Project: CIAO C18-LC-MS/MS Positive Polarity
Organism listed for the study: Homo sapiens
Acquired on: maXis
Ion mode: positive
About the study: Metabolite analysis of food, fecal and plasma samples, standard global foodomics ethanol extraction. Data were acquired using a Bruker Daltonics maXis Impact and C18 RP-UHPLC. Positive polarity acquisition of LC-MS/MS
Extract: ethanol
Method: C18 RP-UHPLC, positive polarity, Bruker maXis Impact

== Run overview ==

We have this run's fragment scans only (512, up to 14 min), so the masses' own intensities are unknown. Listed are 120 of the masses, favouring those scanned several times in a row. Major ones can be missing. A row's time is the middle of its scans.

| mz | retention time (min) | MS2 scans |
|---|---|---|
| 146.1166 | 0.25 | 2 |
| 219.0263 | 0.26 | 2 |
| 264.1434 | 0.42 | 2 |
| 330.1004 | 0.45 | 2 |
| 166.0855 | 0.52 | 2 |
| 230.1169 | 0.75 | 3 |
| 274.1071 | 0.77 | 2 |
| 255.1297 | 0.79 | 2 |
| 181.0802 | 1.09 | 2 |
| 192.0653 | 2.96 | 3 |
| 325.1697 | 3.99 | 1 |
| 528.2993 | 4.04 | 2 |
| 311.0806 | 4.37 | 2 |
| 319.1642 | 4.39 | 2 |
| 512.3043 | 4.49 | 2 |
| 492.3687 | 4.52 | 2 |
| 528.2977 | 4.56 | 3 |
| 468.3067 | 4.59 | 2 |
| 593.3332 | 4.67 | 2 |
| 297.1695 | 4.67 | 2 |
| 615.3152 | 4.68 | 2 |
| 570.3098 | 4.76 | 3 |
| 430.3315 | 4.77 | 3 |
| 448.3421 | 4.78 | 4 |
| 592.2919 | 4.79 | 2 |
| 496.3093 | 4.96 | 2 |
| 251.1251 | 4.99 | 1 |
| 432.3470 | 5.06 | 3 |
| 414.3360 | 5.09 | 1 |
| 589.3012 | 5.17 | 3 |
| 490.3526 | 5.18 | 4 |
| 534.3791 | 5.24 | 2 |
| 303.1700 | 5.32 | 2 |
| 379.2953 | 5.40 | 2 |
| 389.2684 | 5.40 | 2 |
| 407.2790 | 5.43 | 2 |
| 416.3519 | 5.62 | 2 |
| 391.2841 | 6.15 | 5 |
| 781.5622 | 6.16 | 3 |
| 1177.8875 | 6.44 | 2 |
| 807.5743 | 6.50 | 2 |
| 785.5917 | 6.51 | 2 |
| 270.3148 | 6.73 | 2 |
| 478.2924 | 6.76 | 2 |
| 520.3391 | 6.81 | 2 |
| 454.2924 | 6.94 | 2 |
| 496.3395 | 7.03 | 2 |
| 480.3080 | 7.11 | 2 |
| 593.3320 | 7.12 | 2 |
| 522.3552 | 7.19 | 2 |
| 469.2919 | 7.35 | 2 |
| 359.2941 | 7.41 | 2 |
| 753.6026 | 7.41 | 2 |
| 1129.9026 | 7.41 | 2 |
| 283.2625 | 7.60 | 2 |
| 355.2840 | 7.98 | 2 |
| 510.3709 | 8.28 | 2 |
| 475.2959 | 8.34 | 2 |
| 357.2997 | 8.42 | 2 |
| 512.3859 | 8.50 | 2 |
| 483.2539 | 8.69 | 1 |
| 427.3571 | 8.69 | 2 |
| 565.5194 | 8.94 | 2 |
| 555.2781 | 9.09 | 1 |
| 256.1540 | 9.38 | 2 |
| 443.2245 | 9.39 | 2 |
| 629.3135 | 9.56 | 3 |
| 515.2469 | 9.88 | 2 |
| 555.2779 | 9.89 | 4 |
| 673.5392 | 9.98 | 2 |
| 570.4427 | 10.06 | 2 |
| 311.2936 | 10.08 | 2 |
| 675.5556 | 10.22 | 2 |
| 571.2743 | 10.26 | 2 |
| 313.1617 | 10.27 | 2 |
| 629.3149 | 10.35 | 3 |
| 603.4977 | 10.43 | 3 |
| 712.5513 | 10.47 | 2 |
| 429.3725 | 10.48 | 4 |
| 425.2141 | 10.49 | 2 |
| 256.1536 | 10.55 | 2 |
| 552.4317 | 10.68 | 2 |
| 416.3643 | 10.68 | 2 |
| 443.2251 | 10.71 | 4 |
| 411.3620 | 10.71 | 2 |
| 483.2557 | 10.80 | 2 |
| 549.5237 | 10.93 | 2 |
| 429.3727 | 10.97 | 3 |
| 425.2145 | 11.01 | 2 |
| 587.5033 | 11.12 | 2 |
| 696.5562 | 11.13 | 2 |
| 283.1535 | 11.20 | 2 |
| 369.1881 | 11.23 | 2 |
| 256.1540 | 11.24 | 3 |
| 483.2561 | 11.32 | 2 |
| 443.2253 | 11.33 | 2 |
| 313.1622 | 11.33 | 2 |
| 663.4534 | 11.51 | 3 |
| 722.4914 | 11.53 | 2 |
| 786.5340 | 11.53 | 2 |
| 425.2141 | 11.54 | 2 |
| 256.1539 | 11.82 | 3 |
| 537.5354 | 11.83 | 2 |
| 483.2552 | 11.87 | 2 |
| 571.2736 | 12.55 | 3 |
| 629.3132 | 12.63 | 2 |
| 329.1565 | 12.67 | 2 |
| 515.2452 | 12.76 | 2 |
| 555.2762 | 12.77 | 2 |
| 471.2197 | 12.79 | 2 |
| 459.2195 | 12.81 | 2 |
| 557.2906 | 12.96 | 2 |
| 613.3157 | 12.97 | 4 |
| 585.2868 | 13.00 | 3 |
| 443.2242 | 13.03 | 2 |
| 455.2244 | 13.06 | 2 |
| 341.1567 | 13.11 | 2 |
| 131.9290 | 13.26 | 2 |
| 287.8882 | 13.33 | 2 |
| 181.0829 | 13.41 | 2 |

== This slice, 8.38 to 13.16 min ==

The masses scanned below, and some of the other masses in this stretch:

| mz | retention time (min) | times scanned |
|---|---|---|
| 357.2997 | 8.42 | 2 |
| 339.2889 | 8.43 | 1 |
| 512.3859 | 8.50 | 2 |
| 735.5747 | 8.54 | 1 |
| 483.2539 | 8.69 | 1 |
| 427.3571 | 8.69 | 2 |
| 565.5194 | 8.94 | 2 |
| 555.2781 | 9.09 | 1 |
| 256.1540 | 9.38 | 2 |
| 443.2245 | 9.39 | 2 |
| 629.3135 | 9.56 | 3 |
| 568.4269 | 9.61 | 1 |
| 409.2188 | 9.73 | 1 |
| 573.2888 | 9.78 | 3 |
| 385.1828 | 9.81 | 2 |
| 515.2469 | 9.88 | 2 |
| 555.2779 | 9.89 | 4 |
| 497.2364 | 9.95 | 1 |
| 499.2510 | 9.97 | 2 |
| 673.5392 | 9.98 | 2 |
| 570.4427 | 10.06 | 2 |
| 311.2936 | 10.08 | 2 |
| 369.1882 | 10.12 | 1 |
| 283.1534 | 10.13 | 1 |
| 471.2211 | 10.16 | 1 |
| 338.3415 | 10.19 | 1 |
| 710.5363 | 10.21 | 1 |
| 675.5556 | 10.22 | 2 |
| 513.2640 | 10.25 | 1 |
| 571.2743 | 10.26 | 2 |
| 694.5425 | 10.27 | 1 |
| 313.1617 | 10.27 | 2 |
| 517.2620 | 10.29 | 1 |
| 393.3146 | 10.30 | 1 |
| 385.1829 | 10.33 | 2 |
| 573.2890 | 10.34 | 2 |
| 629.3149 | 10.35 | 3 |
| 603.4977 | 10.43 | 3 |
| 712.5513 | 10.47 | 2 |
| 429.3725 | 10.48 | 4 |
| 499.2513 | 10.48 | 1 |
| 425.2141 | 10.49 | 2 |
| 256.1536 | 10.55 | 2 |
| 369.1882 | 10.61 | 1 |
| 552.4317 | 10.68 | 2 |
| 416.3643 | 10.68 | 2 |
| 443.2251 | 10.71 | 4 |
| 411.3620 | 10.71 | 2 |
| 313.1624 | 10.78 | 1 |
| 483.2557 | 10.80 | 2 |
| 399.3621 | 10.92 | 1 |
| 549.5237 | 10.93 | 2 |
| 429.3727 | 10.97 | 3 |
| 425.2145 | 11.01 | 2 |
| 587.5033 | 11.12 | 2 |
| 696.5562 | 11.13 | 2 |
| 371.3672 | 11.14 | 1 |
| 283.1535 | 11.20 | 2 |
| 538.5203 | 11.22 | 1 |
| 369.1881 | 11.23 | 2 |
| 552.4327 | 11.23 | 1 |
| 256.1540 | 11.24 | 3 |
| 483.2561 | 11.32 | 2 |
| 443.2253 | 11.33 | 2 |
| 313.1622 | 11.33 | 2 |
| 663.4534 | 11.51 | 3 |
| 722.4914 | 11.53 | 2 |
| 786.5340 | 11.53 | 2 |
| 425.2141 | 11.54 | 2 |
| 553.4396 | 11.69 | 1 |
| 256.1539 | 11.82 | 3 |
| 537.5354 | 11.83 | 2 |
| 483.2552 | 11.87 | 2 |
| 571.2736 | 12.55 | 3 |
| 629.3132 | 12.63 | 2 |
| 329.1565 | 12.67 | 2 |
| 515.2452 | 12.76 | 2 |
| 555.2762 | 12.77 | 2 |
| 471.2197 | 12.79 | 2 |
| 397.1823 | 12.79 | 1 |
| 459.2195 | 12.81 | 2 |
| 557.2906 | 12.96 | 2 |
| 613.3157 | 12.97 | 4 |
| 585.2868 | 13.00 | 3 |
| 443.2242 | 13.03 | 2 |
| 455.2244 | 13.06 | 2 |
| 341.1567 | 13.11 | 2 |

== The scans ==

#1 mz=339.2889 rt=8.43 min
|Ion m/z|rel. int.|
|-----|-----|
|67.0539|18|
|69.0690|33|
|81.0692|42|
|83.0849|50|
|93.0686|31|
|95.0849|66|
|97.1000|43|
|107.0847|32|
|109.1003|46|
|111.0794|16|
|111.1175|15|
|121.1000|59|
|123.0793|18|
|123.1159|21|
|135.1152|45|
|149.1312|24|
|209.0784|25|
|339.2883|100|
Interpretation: Composition C21H39O3+; not identified further. (p = 1.00). Class: Glycerolipids.
Annotated peaks: 339.2883 C21H39O3+ precursor; 149.1312 C11H17+; 135.1152 C10H15+; 123.1159 C9H15+; 111.0794 C7H11O+; 109.1003 C8H13+; 107.0847 C8H11+; 97.1000 C7H13+; 95.0849 C7H11+; 93.0686 C7H9+; 83.0849 C6H11+; 81.0692 C6H9+; 69.0690 C5H9+; 67.0539 C5H7+

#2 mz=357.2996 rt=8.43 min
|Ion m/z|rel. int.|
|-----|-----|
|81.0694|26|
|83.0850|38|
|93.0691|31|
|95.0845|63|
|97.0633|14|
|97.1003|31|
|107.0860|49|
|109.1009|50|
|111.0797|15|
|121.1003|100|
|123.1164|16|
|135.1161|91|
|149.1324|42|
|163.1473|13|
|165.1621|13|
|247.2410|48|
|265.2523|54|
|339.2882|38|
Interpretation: C21H40O4, seen as [M+H]+: MG 18:1. Compound class: monoacylglycerol.
Annotated peaks: 247.2410 C18H31+; 165.1621 C12H21+; 163.1473 C12H19+; 149.1324 C11H17+; 135.1161 C10H15+; 123.1164 C9H15+; 111.0797 C7H11O+; 109.1009 C8H13+; 97.1003 C7H13+; 97.0633 C6H9O+; 95.0845 C7H11+; 93.0691 C7H9+; 83.0850 C6H11+; 81.0694 C6H9+

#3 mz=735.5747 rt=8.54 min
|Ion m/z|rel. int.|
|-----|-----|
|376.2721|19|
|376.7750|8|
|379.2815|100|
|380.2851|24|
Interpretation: Composition C42H80NaO8+; not identified further. (p = 0.95). Class: Glycerolipids.
Annotated peaks: 379.2815 C23H39O4+

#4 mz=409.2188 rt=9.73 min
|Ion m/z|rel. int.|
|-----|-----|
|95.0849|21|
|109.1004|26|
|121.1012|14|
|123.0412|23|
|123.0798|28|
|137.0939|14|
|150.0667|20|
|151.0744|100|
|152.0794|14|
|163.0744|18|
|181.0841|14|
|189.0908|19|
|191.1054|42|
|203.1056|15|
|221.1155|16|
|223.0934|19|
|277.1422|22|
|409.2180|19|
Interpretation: Ion formula probably C20H34NaO7+. The call may need more than this one scan. (p = 0.60).
Annotated peaks: 409.2180 C20H34NaO7+ precursor; 223.0934 C10H16NaO4+; 221.1155 C13H17O3+; 203.1056 C13H15O2+; 191.1054 C12H15O2+; 163.0744 C10H11O2+; 151.0744 C9H11O2+; 150.0667 C9H10O2+•; 109.1004 C8H13+; 95.0849 C7H11+

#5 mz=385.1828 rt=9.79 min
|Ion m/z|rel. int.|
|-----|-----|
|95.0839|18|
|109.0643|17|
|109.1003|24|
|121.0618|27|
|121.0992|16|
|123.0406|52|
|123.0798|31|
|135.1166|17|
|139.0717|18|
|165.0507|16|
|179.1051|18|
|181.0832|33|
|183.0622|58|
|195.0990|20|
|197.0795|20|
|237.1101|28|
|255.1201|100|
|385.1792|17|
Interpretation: Small ions: 109.1003 C8H13+, 109.0643 C7H9O+.

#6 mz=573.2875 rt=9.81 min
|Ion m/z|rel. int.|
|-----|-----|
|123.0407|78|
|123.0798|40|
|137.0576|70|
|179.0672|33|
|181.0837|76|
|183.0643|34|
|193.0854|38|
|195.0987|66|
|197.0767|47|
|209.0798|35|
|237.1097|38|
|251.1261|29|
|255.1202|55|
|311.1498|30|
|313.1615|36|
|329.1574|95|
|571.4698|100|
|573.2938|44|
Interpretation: Unknown.

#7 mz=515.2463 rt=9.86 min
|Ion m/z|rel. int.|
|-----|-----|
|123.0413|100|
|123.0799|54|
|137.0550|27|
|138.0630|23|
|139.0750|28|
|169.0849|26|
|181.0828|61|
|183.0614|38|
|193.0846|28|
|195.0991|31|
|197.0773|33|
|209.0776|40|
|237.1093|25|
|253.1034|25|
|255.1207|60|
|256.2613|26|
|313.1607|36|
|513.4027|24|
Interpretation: Ion formula probably C21H35N6O9+. The call may need more than this one scan. (p = 0.65).
Annotated peaks: 313.1607 C12H21N6O4+; 253.1034 C9H13N6O3+; 193.0846 C11H13O3+; 169.0849 C9H13O3+; 139.0750 C8H11O2+

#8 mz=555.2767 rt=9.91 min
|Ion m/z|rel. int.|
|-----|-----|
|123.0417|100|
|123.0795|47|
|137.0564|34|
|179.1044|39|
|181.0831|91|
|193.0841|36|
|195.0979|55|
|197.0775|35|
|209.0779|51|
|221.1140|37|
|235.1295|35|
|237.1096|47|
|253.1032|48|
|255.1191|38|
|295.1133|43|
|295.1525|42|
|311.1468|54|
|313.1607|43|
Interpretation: No confident match or formula.

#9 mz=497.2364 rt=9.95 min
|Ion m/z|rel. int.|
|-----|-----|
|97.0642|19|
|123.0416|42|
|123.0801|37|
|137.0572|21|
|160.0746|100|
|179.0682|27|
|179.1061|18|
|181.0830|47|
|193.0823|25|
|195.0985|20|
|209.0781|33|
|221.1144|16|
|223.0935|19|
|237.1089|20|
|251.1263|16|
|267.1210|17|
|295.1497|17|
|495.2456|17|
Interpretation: Small ions: 97.0642 C6H9O+.

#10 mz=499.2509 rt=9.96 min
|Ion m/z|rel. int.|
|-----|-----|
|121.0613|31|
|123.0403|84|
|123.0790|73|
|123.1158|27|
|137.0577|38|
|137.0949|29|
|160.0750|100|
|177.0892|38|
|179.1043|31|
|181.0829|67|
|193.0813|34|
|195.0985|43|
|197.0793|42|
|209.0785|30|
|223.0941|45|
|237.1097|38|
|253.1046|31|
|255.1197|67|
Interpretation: Ion formula probably C23H40NaO10+. (p = 0.56).
Annotated peaks: 253.1046 C13H17O5+; 223.0941 C12H15O4+; 193.0813 C9H14NaO3+; 177.0892 C11H13O2+; 137.0949 C9H13O+; 123.1158 C9H15+; 121.0613 C6H10NaO+

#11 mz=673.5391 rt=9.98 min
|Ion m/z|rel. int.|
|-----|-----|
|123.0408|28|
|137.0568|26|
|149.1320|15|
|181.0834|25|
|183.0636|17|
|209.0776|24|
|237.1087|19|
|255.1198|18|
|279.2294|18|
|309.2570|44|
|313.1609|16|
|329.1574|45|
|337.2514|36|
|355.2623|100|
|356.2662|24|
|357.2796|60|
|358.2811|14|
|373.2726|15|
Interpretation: Composition C42H73O6+; not identified further.

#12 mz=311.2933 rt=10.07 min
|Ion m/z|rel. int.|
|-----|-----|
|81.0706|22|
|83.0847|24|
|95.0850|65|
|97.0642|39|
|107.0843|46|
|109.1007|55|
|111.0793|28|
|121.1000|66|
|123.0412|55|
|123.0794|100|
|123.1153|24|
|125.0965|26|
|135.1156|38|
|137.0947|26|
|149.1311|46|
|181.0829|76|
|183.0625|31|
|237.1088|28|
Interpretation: Likely formula C20H38O2 ([M+H]+, ion C20H39O2+). (p = 0.73).
Annotated peaks: 149.1311 C11H17+; 137.0947 C9H13O+; 135.1156 C10H15+; 123.1153 C9H15+; 111.0793 C7H11O+; 109.1007 C8H13+; 107.0843 C8H11+; 97.0642 C6H9O+; 95.0850 C7H11+; 83.0847 C6H11+

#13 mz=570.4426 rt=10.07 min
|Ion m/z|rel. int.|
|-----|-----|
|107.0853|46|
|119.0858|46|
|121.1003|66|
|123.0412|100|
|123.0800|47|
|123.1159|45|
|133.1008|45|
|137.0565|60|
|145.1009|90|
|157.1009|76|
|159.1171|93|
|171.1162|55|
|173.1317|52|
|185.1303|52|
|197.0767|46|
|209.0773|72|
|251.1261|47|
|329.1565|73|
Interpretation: Small ions: 173.1317 C13H17+, 171.1162 C13H15+, 123.1159 C9H15+, 107.0853 C8H11+.

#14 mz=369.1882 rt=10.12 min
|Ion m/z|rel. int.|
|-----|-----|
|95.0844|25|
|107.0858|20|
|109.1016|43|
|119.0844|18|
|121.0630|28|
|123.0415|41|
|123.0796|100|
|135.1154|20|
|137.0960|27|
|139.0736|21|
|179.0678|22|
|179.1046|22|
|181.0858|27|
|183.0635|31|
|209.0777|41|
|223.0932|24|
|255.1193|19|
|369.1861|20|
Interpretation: Ion formula probably C17H30NaO7+. Another ion of the same compound would help confirm this. (p = 0.77).
Annotated peaks: 369.1861 C17H30NaO7+ precursor; 223.0932 C10H16NaO4+; 183.0635 C9H11O4+; 179.1046 C11H15O2+; 139.0736 C8H11O2+; 137.0960 C9H13O+; 135.1154 C10H15+; 119.0844 C9H11+; 107.0858 C8H11+; 95.0844 C7H11+

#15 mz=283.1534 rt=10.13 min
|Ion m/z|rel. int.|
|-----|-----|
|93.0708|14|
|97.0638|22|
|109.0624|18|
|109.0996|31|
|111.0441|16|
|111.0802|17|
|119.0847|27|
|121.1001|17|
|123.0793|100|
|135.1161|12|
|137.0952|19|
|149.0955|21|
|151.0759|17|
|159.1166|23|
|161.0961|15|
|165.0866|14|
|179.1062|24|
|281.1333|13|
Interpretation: [M+H]+ of C15H22O5, probably artemisinin, CC1CCC2C(C)C(=O)OC3OC4(C)CCC1C32OO4. (p = 0.71).
Structure candidates for C15H22O5 [M+H]+, most likely first: artemisinin, CC1CCC2C(C)C(=O)OC3OC4(C)CCC1C32OO4, p=0.71; CC1CCC2CC(=O)OC3(C)OC4(C)CCC1C23OO4, p=0.05; CC1CCC23OOC(C)(O2)C2OC3(C1)C(C)C(=O)C2C, p=0.04; CC1COC2OC3(C)CCC4C(C)C(=O)CC1C24OO3, p=0.03; not listed, p=0.17
Annotated peaks: 179.1062 C11H15O2+; 159.1166 C12H15+; 149.0955 C10H13O+; 137.0952 C9H13O+; 135.1161 C10H15+; 119.0847 C9H11+; 111.0802 C7H11O+; 111.0441 C6H7O2+; 109.0996 C8H13+; 97.0638 C6H9O+

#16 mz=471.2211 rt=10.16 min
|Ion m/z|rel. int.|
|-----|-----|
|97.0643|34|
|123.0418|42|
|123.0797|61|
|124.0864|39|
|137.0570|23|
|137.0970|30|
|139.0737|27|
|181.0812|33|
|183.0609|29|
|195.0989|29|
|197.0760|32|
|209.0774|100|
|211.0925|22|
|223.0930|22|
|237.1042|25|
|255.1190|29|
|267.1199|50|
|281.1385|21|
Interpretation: Small ions: 124.0864 C6H10N3+, 97.0643 C6H9O+.

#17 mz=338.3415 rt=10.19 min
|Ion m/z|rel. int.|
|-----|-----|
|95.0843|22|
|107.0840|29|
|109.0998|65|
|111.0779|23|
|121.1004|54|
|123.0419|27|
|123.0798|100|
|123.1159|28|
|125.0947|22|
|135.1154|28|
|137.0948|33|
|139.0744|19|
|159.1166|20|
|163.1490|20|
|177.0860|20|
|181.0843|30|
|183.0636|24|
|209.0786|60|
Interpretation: Ion formula probably C22H44NO+. (p = 0.67).
Annotated peaks: 137.0948 C9H13O+; 135.1154 C10H15+; 125.0947 C8H13O+; 123.1159 C9H15+; 109.0998 C8H13+; 107.0840 C8H11+; 95.0843 C7H11+

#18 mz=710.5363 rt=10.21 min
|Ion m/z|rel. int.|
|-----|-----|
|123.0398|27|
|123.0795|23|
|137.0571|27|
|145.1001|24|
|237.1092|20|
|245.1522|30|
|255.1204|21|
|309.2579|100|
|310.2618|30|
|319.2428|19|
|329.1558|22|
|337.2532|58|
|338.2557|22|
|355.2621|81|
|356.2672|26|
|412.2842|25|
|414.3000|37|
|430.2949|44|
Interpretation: Ion formula probably C44H72NO6+. A better scan would help confirm this.

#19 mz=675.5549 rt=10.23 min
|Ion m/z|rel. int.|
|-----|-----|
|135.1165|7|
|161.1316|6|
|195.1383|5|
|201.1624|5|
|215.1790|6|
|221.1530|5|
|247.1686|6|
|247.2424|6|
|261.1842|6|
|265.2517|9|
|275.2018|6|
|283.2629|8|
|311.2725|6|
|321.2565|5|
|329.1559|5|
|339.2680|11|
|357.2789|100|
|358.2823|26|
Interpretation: Ion formula probably C42H75O6+. A better scan would help confirm this.

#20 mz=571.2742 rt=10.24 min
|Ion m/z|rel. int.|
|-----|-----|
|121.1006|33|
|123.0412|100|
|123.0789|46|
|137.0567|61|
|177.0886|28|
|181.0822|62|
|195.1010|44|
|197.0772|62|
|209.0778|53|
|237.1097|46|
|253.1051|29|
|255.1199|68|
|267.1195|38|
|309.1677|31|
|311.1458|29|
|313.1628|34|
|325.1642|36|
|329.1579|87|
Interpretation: Not annotated.

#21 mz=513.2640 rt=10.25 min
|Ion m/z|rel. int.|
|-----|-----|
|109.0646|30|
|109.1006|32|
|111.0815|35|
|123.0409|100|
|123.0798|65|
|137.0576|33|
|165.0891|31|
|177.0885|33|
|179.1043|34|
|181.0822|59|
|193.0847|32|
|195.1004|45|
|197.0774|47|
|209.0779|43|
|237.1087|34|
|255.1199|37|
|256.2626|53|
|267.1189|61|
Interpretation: Small ions: 109.1006 C8H13+.

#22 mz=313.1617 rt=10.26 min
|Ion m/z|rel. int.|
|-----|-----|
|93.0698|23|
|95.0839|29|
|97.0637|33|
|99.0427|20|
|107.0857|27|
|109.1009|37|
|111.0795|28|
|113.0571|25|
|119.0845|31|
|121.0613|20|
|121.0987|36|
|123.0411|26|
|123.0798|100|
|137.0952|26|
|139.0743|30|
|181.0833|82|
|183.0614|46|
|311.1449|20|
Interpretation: Ion formula probably C14H26NaO6+. Another ion of the same compound would help confirm this. (p = 0.74).
Annotated peaks: 183.0614 C7H12NaO4+; 139.0743 C8H11O2+; 137.0952 C9H13O+; 121.0613 C6H10NaO+; 119.0845 C9H11+; 113.0571 C4H10NaO2+; 111.0795 C7H11O+; 109.1009 C8H13+; 107.0857 C8H11+; 99.0427 C5H7O2+; 97.0637 C6H9O+; 95.0839 C7H11+; 93.0698 C7H9+

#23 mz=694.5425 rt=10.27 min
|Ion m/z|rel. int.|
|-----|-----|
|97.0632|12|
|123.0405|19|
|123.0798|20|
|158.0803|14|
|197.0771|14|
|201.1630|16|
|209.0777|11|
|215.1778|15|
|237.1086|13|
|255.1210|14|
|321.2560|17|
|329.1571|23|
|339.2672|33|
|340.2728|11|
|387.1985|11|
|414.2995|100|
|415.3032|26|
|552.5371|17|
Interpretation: Small ions: 158.0803 C7H12NO3+.

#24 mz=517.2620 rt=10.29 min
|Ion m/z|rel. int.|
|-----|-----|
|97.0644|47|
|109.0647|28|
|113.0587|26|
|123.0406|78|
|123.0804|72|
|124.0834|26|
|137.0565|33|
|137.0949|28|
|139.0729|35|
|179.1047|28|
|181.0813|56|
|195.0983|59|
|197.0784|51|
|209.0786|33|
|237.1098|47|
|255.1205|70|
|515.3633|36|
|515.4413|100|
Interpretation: Small ions: 137.0949 C9H13O+, 113.0587 C6H9O2+, 97.0644 C6H9O+.

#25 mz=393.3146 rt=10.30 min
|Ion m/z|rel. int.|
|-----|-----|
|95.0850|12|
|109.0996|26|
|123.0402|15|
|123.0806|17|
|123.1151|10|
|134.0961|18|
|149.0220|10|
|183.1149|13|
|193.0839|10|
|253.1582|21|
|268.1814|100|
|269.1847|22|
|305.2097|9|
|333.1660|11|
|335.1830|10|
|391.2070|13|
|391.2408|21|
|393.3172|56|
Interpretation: Small ions: 149.0220 C8H5O3+, 95.0850 C7H11+.

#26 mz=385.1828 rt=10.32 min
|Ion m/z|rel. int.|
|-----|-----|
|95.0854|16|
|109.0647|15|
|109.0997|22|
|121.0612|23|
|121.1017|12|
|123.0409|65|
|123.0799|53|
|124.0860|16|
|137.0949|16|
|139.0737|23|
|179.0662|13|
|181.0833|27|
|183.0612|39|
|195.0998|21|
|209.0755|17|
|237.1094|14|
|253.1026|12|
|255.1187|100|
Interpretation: Likely formula C17H30O8 ([M+Na]+, ion C17H30NaO8+). A better scan would help confirm this. (p = 0.73).
Annotated peaks: 253.1026 C11H18NaO5+; 183.0612 C7H12NaO4+; 179.0662 C8H12NaO3+; 139.0737 C8H11O2+; 137.0949 C9H13O+; 121.0612 C6H10NaO+; 109.0997 C8H13+; 109.0647 C7H9O+; 95.0854 C7H11+

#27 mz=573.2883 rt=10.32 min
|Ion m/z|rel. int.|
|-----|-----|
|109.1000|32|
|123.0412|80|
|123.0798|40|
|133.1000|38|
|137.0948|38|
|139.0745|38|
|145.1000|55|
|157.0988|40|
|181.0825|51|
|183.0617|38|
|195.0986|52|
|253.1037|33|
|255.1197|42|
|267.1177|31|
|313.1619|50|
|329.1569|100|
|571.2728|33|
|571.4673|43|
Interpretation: Small ions: 145.1000 C11H13+, 139.0745 C8H11O2+, 137.0948 C9H13O+, 133.1000 C10H13+.

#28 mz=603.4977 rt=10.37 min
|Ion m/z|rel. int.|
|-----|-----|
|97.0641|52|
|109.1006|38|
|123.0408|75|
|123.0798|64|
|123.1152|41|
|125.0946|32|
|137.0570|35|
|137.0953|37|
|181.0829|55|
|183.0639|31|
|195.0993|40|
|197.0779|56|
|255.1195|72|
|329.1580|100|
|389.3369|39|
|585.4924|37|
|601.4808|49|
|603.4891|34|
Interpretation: Small ions: 137.0953 C9H13O+, 109.1006 C8H13+, 97.0641 C6H9O+.

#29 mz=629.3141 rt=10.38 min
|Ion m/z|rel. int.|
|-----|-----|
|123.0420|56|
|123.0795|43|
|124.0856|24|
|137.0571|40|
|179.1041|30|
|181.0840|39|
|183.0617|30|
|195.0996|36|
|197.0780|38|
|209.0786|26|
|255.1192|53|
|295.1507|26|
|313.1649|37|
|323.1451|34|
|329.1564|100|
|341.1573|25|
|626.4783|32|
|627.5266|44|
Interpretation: No confident match or formula.

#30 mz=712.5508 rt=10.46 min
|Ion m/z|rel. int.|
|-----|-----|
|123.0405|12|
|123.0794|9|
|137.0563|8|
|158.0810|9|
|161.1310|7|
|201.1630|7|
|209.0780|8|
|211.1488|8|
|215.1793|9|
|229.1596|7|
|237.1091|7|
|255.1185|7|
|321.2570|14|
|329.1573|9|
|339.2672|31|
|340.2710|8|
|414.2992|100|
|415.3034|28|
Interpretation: Ion formula probably C44H74NO6+. A better scan would help confirm this.

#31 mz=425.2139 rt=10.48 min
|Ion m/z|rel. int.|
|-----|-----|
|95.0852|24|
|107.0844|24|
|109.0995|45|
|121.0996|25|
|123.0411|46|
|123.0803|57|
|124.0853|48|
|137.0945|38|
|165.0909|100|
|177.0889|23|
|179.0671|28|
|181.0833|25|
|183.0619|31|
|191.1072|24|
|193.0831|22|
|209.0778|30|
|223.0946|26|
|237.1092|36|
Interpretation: Likely formula C20H34O8 ([M+Na]+, ion C20H34NaO8+). A better scan would help confirm this. (p = 0.86).
Annotated peaks: 223.0946 C12H15O4+; 193.0831 C9H14NaO3+; 183.0619 C7H12NaO4+; 179.0671 C8H12NaO3+; 177.0889 C11H13O2+; 137.0945 C9H13O+; 109.0995 C8H13+; 107.0844 C8H11+; 95.0852 C7H11+

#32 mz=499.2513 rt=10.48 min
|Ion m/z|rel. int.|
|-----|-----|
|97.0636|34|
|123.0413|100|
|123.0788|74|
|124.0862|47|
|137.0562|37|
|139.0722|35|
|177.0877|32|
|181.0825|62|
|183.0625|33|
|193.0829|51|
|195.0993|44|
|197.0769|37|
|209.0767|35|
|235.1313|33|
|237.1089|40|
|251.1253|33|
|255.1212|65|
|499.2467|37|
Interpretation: Ion formula probably C23H40NaO10+. (p = 0.56).
Annotated peaks: 499.2467 C23H40NaO10+ precursor; 251.1253 C14H19O4+; 235.1313 C14H19O3+; 193.0829 C9H14NaO3+; 183.0625 C7H12NaO4+; 177.0877 C9H14NaO2+; 139.0722 C6H12NaO2+; 97.0636 C6H9O+

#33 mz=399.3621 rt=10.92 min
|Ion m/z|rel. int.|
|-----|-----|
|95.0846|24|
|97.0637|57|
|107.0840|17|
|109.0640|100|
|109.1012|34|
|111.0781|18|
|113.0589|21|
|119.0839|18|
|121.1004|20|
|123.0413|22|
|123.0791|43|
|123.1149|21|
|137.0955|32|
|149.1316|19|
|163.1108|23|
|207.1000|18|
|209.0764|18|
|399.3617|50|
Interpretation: Composition C28H47O+; not identified further. (p = 0.95). Class: Steroids and steroid derivatives.
Structure candidates for C28H46O [M+H]+, most likely first: CCC(C)CCCC(C)C1CCC2C3CCC4=CC(=O)CCC4(C)C3CCC12C, p=0.14; 24-Methylenecholesterol, C=C(CCC(C)C1CCC2C3CC=C4CC(O)CCC4(C)C3CCC12C)C(C)C, p=0.08; campest-4-en-3-one, CC(C)C(C)CCC(C)C1CCC2C3CCC4=CC(=O)CCC4(C)C3CCC12C, p=0.06; CC(C)CCCC(C)C1CCC2C3CC(C)C4=CC(=O)CCC4(C)C3CCC12C, p=0.06; CC(C)CCCC(C)C1CCC2C3C(C)CC4=CC(=O)CCC4(C)C3CCC12C, p=0.04; not listed, p=0.62
Annotated peaks: 399.3617 C28H47O+ precursor; 163.1108 C11H15O+; 149.1316 C11H17+; 137.0955 C9H13O+; 119.0839 C9H11+; 109.1012 C8H13+; 109.0640 C7H9O+; 107.0840 C8H11+; 97.0637 C6H9O+; 95.0846 C7H11+

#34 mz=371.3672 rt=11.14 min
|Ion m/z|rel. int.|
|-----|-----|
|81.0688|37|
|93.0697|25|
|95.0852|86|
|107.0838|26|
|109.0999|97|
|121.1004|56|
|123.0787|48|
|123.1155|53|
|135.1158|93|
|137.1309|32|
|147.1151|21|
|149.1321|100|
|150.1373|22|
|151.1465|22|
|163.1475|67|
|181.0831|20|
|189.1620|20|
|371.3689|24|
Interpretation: Composition C27H47+; not identified further. (p = 1.00). Class: Steroids and steroid derivatives.
Annotated peaks: 371.3689 C27H47+ precursor; 189.1620 C14H21+; 163.1475 C12H19+; 151.1465 C11H19+; 149.1321 C11H17+; 147.1151 C11H15+; 137.1309 C10H17+; 135.1158 C10H15+; 123.1155 C9H15+; 109.0999 C8H13+; 95.0852 C7H11+; 93.0697 C7H9+; 81.0688 C6H9+

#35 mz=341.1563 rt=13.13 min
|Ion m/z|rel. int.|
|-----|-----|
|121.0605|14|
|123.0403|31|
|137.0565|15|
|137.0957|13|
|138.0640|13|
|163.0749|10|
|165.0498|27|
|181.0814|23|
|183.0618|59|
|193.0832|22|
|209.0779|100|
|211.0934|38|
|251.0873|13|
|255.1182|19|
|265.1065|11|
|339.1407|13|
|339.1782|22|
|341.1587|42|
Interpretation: Composition C15H26NaO7+; not identified further. Another ion of the same compound would help confirm this. (p = 0.91).
Annotated peaks: 341.1587 C15H26NaO7+ precursor; 251.0873 C11H16NaO5+ loss of C4H10O2; 211.0934 C9H16NaO4+; 193.0832 C9H14NaO3+; 183.0618 C7H12NaO4+; 163.0749 C10H11O2+; 137.0957 C9H13O+

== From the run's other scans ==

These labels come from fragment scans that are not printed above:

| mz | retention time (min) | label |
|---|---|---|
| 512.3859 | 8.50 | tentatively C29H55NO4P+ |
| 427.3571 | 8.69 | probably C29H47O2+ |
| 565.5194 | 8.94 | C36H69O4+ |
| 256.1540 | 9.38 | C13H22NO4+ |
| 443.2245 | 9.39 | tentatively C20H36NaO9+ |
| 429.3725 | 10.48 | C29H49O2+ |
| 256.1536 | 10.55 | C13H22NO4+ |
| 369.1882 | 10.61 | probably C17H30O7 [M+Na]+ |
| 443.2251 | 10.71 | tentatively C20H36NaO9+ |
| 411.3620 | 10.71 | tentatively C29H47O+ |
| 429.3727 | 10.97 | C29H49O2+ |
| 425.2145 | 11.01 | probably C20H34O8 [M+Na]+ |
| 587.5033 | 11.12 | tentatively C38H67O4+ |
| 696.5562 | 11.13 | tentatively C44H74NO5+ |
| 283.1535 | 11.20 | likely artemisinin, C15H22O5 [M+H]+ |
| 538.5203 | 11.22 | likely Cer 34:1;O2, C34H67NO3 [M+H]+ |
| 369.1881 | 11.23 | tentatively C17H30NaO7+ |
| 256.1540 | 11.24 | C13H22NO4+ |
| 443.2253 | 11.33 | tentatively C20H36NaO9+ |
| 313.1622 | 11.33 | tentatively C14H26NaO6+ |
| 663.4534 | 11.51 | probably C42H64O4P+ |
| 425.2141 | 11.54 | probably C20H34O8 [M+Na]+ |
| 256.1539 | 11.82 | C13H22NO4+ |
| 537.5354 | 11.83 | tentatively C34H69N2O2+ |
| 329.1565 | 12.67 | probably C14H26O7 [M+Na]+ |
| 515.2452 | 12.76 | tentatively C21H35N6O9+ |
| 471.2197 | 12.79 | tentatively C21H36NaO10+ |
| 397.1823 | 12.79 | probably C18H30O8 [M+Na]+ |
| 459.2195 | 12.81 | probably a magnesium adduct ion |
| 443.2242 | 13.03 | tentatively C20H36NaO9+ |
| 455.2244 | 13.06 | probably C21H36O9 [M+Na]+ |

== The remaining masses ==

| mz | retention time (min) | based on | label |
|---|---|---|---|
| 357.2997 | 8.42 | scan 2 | putatively MG 18:1, C21H40O4 [M+H]+ |
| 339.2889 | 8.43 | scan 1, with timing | probably [M+H-H2O]+ of the molecule that gives 357.2997 (putatively MG 18:1) |
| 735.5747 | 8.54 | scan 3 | C42H80NaO8+ |
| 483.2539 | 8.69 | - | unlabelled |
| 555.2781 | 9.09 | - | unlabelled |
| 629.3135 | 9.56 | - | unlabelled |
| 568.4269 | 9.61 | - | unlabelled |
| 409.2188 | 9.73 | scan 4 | tentatively C20H34NaO7+ |
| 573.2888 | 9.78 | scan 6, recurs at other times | unlabelled (perhaps background, or a peak's tail) |
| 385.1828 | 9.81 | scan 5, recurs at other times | unlabelled (perhaps background, or a peak's tail) |
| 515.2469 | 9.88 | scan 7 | tentatively C21H35N6O9+ |
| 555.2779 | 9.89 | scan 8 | unlabelled |
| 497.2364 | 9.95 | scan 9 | unlabelled |
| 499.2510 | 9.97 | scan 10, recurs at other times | tentatively C23H40NaO10+ (perhaps background, or a peak's tail) |
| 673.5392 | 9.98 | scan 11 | probably C42H73O6+ |
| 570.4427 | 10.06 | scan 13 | unlabelled |
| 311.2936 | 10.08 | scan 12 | probably C20H38O2 [M+H]+ |
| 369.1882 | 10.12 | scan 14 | tentatively C17H30NaO7+ |
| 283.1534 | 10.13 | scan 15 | likely artemisinin, C15H22O5 [M+H]+ |
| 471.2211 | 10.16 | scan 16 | unlabelled |
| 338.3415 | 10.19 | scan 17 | tentatively C22H44NO+ |
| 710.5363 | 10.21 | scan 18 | tentatively C44H72NO6+ |
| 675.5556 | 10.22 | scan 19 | tentatively C42H75O6+ |
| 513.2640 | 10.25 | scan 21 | unlabelled |
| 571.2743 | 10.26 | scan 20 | unlabelled |
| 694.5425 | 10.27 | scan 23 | unlabelled |
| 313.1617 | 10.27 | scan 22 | tentatively C14H26NaO6+ |
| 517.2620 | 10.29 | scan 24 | unlabelled |
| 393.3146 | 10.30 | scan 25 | unlabelled |
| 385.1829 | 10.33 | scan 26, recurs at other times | probably C17H30O8 [M+Na]+ (perhaps background, or a peak's tail) |
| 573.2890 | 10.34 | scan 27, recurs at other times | unlabelled (perhaps background, or a peak's tail) |
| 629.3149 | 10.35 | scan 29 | unlabelled |
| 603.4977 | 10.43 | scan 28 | unlabelled |
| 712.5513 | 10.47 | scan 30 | tentatively C44H74NO6+ |
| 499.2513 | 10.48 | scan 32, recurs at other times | tentatively C23H40NaO10+ (perhaps background, or a peak's tail) |
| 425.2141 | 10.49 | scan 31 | probably C20H34O8 [M+Na]+ |
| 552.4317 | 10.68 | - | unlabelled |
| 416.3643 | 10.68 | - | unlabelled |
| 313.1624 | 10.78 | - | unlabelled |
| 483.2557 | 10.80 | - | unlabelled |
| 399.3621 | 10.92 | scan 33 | C28H47O+ |
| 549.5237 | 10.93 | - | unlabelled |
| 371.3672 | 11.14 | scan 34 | C27H47+ |
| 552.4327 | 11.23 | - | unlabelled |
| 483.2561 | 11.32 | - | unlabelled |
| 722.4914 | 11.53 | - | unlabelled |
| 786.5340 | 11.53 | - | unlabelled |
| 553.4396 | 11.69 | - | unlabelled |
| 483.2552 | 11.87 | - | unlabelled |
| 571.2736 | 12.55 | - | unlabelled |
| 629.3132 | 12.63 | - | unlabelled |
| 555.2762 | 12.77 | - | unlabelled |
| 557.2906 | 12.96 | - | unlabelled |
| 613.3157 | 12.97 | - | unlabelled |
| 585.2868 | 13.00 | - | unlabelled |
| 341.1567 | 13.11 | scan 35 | probably C15H26NaO7+ |

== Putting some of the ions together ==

- At 8.42 min, 2 masses probably come from one molecule, putatively MG 18:1 (C21H40O4): 357.2997 [M+H]+ and 339.2889 [M+H-H2O]+.